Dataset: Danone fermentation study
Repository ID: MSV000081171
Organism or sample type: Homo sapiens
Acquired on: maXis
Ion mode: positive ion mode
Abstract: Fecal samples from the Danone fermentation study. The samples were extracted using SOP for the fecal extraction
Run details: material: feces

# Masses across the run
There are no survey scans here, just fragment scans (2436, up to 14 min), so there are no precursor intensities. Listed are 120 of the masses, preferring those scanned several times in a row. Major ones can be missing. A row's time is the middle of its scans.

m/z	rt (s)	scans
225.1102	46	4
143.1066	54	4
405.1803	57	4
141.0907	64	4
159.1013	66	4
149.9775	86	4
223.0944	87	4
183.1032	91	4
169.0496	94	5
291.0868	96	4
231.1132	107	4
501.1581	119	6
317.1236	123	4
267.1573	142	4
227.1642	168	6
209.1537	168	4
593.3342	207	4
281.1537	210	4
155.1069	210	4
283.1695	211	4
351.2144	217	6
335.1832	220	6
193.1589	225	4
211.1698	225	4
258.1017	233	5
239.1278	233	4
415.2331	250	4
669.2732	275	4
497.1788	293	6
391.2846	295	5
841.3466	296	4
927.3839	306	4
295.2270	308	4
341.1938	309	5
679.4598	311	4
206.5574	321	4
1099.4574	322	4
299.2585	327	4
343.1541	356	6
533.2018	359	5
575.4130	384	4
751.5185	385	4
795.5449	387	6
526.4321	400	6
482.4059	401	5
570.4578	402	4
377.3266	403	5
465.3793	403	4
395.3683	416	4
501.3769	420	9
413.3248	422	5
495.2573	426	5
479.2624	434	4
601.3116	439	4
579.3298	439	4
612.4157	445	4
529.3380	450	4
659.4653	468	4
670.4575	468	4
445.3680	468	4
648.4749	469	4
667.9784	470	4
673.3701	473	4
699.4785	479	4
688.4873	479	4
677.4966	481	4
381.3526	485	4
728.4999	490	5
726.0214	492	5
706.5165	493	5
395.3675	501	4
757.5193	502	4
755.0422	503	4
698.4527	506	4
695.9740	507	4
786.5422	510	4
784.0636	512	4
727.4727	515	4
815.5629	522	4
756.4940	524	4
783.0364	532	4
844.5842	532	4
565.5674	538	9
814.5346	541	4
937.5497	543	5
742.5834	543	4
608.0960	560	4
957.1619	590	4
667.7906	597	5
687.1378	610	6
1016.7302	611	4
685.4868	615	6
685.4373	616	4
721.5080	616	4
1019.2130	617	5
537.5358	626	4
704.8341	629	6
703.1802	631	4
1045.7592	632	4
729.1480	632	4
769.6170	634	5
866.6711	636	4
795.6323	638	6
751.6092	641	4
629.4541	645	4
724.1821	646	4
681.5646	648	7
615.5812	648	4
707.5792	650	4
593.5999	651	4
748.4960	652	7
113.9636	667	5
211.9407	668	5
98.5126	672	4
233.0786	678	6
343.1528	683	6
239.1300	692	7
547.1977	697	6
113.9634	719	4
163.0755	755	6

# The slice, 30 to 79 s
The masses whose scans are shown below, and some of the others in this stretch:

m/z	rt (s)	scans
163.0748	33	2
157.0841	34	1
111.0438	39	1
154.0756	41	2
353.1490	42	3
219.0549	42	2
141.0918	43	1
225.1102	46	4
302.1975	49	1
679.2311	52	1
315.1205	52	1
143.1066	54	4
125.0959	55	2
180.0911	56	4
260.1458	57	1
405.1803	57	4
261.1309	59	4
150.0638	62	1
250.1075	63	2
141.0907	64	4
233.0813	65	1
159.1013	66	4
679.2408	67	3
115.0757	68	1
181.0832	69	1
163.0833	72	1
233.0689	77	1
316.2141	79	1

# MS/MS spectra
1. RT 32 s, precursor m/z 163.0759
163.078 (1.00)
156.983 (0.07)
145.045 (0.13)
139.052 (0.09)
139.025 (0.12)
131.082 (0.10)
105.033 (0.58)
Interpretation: Tentative formulas, best first: C10H11O2+, score 0.32.

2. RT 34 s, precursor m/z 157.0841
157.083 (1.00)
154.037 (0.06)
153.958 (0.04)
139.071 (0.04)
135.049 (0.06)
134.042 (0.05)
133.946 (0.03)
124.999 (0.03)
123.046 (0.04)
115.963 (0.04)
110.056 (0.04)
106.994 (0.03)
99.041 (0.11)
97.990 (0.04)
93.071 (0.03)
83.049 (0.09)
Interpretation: Tentative composition C6H14NaO3+. The call may need more than this one scan.

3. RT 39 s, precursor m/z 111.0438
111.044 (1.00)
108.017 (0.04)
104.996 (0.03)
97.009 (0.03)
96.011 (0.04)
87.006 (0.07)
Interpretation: Tentative composition C6H7O2+. A better scan would help confirm this.

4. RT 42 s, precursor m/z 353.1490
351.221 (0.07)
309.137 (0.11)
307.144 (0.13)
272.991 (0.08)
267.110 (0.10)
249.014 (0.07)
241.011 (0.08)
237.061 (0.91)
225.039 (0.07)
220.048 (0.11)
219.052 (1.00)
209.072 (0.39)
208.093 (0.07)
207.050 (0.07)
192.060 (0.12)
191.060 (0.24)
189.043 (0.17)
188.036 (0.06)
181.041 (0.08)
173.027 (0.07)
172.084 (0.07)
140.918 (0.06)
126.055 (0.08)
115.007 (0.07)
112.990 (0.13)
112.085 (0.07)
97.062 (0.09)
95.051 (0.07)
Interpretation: C20H21N2O4+; most likely C20H20N2O4 as [M+H]+. No structure assigned. Estimated probability 0.81.
Fragment ions:
- m/z 309.137 C19H19NO3+•
- m/z 307.144 C19H19N2O2+ (loss of CH2O2)
- m/z 220.048 C10H8N2O4+•
- m/z 219.052 C11H9NO4+•
- m/z 209.072 C13H9N2O+
- m/z 191.060 C13H7N2+
- m/z 189.043 C10H7NO3+•
- m/z 126.055 C6H8NO2+

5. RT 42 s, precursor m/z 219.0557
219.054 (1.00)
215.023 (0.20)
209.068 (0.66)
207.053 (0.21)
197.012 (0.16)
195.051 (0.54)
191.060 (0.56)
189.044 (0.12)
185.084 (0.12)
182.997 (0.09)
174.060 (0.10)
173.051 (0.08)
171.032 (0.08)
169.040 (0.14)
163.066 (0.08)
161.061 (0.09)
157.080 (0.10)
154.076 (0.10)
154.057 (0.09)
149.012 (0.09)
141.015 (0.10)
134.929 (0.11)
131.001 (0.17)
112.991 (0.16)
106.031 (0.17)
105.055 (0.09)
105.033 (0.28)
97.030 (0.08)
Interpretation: Neutral losses: CO to 191.060, CH2O2 to 173.051.

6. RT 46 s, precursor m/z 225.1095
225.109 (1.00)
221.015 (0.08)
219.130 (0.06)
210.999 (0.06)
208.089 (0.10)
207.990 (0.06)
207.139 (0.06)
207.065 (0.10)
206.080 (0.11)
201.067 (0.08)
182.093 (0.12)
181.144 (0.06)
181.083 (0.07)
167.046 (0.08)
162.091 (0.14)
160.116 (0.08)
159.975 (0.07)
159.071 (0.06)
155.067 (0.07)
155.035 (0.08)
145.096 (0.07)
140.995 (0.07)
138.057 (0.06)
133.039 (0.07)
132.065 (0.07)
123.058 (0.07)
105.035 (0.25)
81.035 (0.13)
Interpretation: Tentative composition C10H18NaO4+. The call may need more than this one scan.

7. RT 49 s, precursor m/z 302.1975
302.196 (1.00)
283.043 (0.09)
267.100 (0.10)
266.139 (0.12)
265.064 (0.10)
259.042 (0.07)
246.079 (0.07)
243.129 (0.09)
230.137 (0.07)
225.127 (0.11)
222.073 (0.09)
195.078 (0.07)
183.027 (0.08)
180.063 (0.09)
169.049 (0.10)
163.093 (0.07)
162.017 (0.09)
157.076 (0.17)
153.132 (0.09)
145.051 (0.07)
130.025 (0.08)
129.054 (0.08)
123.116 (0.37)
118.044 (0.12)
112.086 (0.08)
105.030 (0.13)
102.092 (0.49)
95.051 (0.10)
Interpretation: Tentative composition C15H28NO5+. A better scan would help confirm this.

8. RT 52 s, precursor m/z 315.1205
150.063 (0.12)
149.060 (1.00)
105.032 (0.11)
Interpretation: [M+H]+ of C18H18O5; best candidate, uncertain: Diethylene glycol dibenzoate, O=C(OCCOCCOC(=O)c1ccccc1)c1ccccc1. Estimated probability 0.62.
Fragment ions:
- m/z 149.060 C9H9O2+
Candidates for C18H18O5 [M+H]+, with the chance of each:
- Diethylene glycol dibenzoate, O=C(OCCOCCOC(=O)c1ccccc1)c1ccccc1, p=0.62
- other, p=0.38

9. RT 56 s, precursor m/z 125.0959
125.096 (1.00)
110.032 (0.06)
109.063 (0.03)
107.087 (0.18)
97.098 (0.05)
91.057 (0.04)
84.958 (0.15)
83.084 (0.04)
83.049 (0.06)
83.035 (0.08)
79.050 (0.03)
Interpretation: Composition C8H13O+; not identified further. A better scan would help confirm this.

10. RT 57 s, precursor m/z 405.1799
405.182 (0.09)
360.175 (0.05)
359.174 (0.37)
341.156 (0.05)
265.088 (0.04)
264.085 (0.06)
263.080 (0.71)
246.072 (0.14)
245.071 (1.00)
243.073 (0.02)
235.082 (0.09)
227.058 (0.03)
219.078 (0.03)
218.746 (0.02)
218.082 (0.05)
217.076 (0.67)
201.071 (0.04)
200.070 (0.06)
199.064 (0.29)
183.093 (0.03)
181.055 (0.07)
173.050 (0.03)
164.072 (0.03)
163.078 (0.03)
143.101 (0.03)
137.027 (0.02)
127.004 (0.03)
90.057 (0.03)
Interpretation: Tentative composition C24H25N2O4+. A better scan would help confirm this. Estimated probability 0.80.
Fragment ions:
- m/z 405.182 precursor
- m/z 359.174 C23H23N2O2+ (loss of CH2O2)
- m/z 263.080 C16H11N2O2+
- m/z 245.071 C16H9N2O+
- m/z 218.082 C12H12NO3+
- m/z 217.076 C15H9N2+
- m/z 199.064 C12H9NO2+•

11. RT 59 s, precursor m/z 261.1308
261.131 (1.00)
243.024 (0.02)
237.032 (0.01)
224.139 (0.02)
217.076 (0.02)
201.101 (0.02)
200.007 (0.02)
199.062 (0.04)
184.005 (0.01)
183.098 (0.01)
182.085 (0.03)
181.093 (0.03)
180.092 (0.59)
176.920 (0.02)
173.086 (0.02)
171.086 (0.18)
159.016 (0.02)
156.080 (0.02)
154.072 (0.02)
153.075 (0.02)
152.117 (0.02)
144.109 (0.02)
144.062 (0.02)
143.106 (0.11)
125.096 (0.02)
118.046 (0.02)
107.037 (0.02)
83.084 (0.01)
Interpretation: Tentative composition C10H22NaO6+. Another ion of the same compound would help confirm this.

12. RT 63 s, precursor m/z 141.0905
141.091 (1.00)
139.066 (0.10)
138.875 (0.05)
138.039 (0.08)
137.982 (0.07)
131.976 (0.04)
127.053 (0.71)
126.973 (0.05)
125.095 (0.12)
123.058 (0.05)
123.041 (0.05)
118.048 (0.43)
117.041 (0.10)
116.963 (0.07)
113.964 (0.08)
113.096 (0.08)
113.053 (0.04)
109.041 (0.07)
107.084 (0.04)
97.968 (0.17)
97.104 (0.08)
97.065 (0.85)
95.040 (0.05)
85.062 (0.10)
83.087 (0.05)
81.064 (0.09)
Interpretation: Composition C8H13O2+; not identified further. A better scan would help confirm this.

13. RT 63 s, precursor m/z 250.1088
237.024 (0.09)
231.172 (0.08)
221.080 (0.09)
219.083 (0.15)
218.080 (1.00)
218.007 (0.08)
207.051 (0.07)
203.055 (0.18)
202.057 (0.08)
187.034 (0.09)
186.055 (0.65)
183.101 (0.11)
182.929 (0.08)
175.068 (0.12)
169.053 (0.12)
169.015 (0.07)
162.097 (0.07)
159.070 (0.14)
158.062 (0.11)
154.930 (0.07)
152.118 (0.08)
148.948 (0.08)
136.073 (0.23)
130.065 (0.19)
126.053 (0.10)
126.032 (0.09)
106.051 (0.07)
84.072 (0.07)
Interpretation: C13H16NO4+; most likely C13H15NO4 as [M+H]+. No structure assigned. A better scan would help confirm this. Estimated probability 0.71.
Fragment ions:
- m/z 221.080 C12H13O4+ (loss of CH3N)
- m/z 218.080 C12H12NO3+ (loss of CH4O)
- m/z 186.055 C11H8NO2+
- m/z 183.101 C10H15O3+ (loss of C3HNO)
- m/z 169.053 C11H7NO+•
- m/z 130.065 C9H8N+

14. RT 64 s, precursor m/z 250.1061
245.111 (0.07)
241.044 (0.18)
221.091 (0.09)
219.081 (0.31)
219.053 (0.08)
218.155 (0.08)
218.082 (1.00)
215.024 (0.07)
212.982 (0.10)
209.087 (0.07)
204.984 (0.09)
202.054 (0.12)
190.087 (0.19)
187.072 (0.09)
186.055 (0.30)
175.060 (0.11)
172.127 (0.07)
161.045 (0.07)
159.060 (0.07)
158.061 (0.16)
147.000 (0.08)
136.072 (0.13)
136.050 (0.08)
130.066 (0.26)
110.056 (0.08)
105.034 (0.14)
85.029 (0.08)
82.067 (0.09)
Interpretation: C13H16NO4+; most likely C13H15NO4 as [M+H]+. No structure assigned. A better scan would help confirm this. Estimated probability 0.71.
Fragment ions:
- m/z 218.082 C12H12NO3+ (loss of CH4O)
- m/z 190.087 C11H12NO2+ (loss of C2H4O2)
- m/z 186.055 C11H8NO2+
- m/z 130.066 C9H8N+
- m/z 105.034 C7H5O+

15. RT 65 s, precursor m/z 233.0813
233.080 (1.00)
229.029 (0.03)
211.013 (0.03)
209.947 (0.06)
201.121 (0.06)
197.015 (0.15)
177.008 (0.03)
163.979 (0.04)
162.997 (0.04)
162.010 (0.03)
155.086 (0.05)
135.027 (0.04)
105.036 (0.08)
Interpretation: Tentative composition C13H13O4+. A better scan would help confirm this.

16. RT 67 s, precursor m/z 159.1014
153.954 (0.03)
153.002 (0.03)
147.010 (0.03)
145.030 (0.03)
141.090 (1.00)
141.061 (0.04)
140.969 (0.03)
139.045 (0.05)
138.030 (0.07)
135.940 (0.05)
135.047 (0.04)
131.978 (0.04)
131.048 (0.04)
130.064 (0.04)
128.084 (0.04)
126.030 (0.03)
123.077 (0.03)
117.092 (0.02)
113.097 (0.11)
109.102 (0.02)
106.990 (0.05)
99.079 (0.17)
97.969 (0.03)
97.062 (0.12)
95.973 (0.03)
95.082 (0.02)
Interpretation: C8H15O3+; most likely C8H14O3 as [M+H]+. No structure assigned. A better scan would help confirm this. Estimated probability 0.92.
Fragment ions:
- m/z 141.090 C8H13O2+ (loss of H2O)
- m/z 113.097 C7H13O+ (loss of CH2O2)

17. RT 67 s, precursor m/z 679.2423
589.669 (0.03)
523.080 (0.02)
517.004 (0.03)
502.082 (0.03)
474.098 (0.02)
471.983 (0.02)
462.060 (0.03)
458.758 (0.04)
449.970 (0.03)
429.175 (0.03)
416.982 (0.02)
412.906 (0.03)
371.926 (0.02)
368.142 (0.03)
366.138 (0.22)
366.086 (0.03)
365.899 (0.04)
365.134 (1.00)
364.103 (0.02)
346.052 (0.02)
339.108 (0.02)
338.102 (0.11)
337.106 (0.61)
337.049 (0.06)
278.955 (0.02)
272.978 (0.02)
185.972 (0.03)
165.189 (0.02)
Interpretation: Tentative composition C35H35N8O5S+. A better scan would help confirm this. Estimated probability 0.69.
Candidates for C35H34N8O5S [M+H]+, with the chance of each:
- [C-]#[N+]C(=Cc1cc2c(s1)-c1ccc(N(C)CCOC(=O)NCc3ccc(COc4nc(N)nc5nc[nH]c45)cc3)cc1C2(C)C)C(=O)OC, p=0.19
- COC(=O)C(C#N)=Cc1cc2c(s1)-c1ccc(N(C)CCOC(=O)NCc3ccc(COc4nc(N)nc5nc[nH]c45)cc3)cc1C2(C)C, p=0.11
- other, p=0.70

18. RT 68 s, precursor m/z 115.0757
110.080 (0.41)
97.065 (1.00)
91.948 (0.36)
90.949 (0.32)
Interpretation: C6H11O2+; most likely C6H10O2 as [M+H]+. No structure assigned.

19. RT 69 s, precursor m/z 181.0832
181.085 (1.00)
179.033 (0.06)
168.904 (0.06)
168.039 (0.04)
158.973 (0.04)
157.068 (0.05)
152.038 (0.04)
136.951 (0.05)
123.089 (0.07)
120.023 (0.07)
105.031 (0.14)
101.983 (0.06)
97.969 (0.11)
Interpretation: Comes out with scan 16, and together they fit one molecule, C8H14O3, as [M+H]+ there and [M+Na]+ here. That would make the ion C8H14NaO3+.

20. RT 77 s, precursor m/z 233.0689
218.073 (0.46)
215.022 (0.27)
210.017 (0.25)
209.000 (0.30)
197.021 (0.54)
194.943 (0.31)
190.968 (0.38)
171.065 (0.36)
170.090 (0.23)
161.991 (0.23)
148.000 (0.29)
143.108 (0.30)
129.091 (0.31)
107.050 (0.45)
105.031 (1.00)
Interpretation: Low-mass fragments fit 129.091 C7H13O2+, 107.050 C7H7O+.

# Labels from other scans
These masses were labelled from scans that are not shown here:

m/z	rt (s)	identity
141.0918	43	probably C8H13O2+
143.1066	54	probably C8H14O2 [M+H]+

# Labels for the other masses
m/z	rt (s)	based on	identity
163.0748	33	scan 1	unknown
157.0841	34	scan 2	tentatively C6H14NaO3+
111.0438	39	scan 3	tentatively C6H7O2+
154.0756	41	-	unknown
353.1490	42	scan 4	probably C20H20N2O4 [M+H]+
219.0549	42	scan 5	unknown
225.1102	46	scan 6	tentatively C10H18NaO4+
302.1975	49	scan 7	tentatively C15H28NO5+
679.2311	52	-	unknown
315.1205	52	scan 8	tentatively Diethylene glycol dibenzoate, C18H18O5 [M+H]+, usually a lab contaminant
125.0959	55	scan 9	probably C8H13O+
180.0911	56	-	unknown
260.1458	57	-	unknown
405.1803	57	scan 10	tentatively C24H25N2O4+
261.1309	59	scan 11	tentatively C10H22NaO6+
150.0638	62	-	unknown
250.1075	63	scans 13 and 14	probably C13H15NO4 [M+H]+
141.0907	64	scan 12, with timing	probably [M+H-H2O]+ of the molecule that gives 159.1013 (C8H14O3)
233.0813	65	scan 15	tentatively C13H13O4+
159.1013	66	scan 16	probably C8H14O3 [M+H]+
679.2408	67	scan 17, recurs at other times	tentatively C35H35N8O5S+ (perhaps background, or a peak's tail)
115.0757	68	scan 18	probably C6H10O2 [M+H]+
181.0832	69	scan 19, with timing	probably [M+Na]+ of the molecule that gives 159.1013 (C8H14O3)
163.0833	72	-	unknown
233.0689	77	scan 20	unknown
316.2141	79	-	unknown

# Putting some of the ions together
- At 66 s, 3 masses probably come from one molecule, C8H14O3: 159.1013 [M+H]+, 181.0832 [M+Na]+ and 141.0907 [M+H-H2O]+.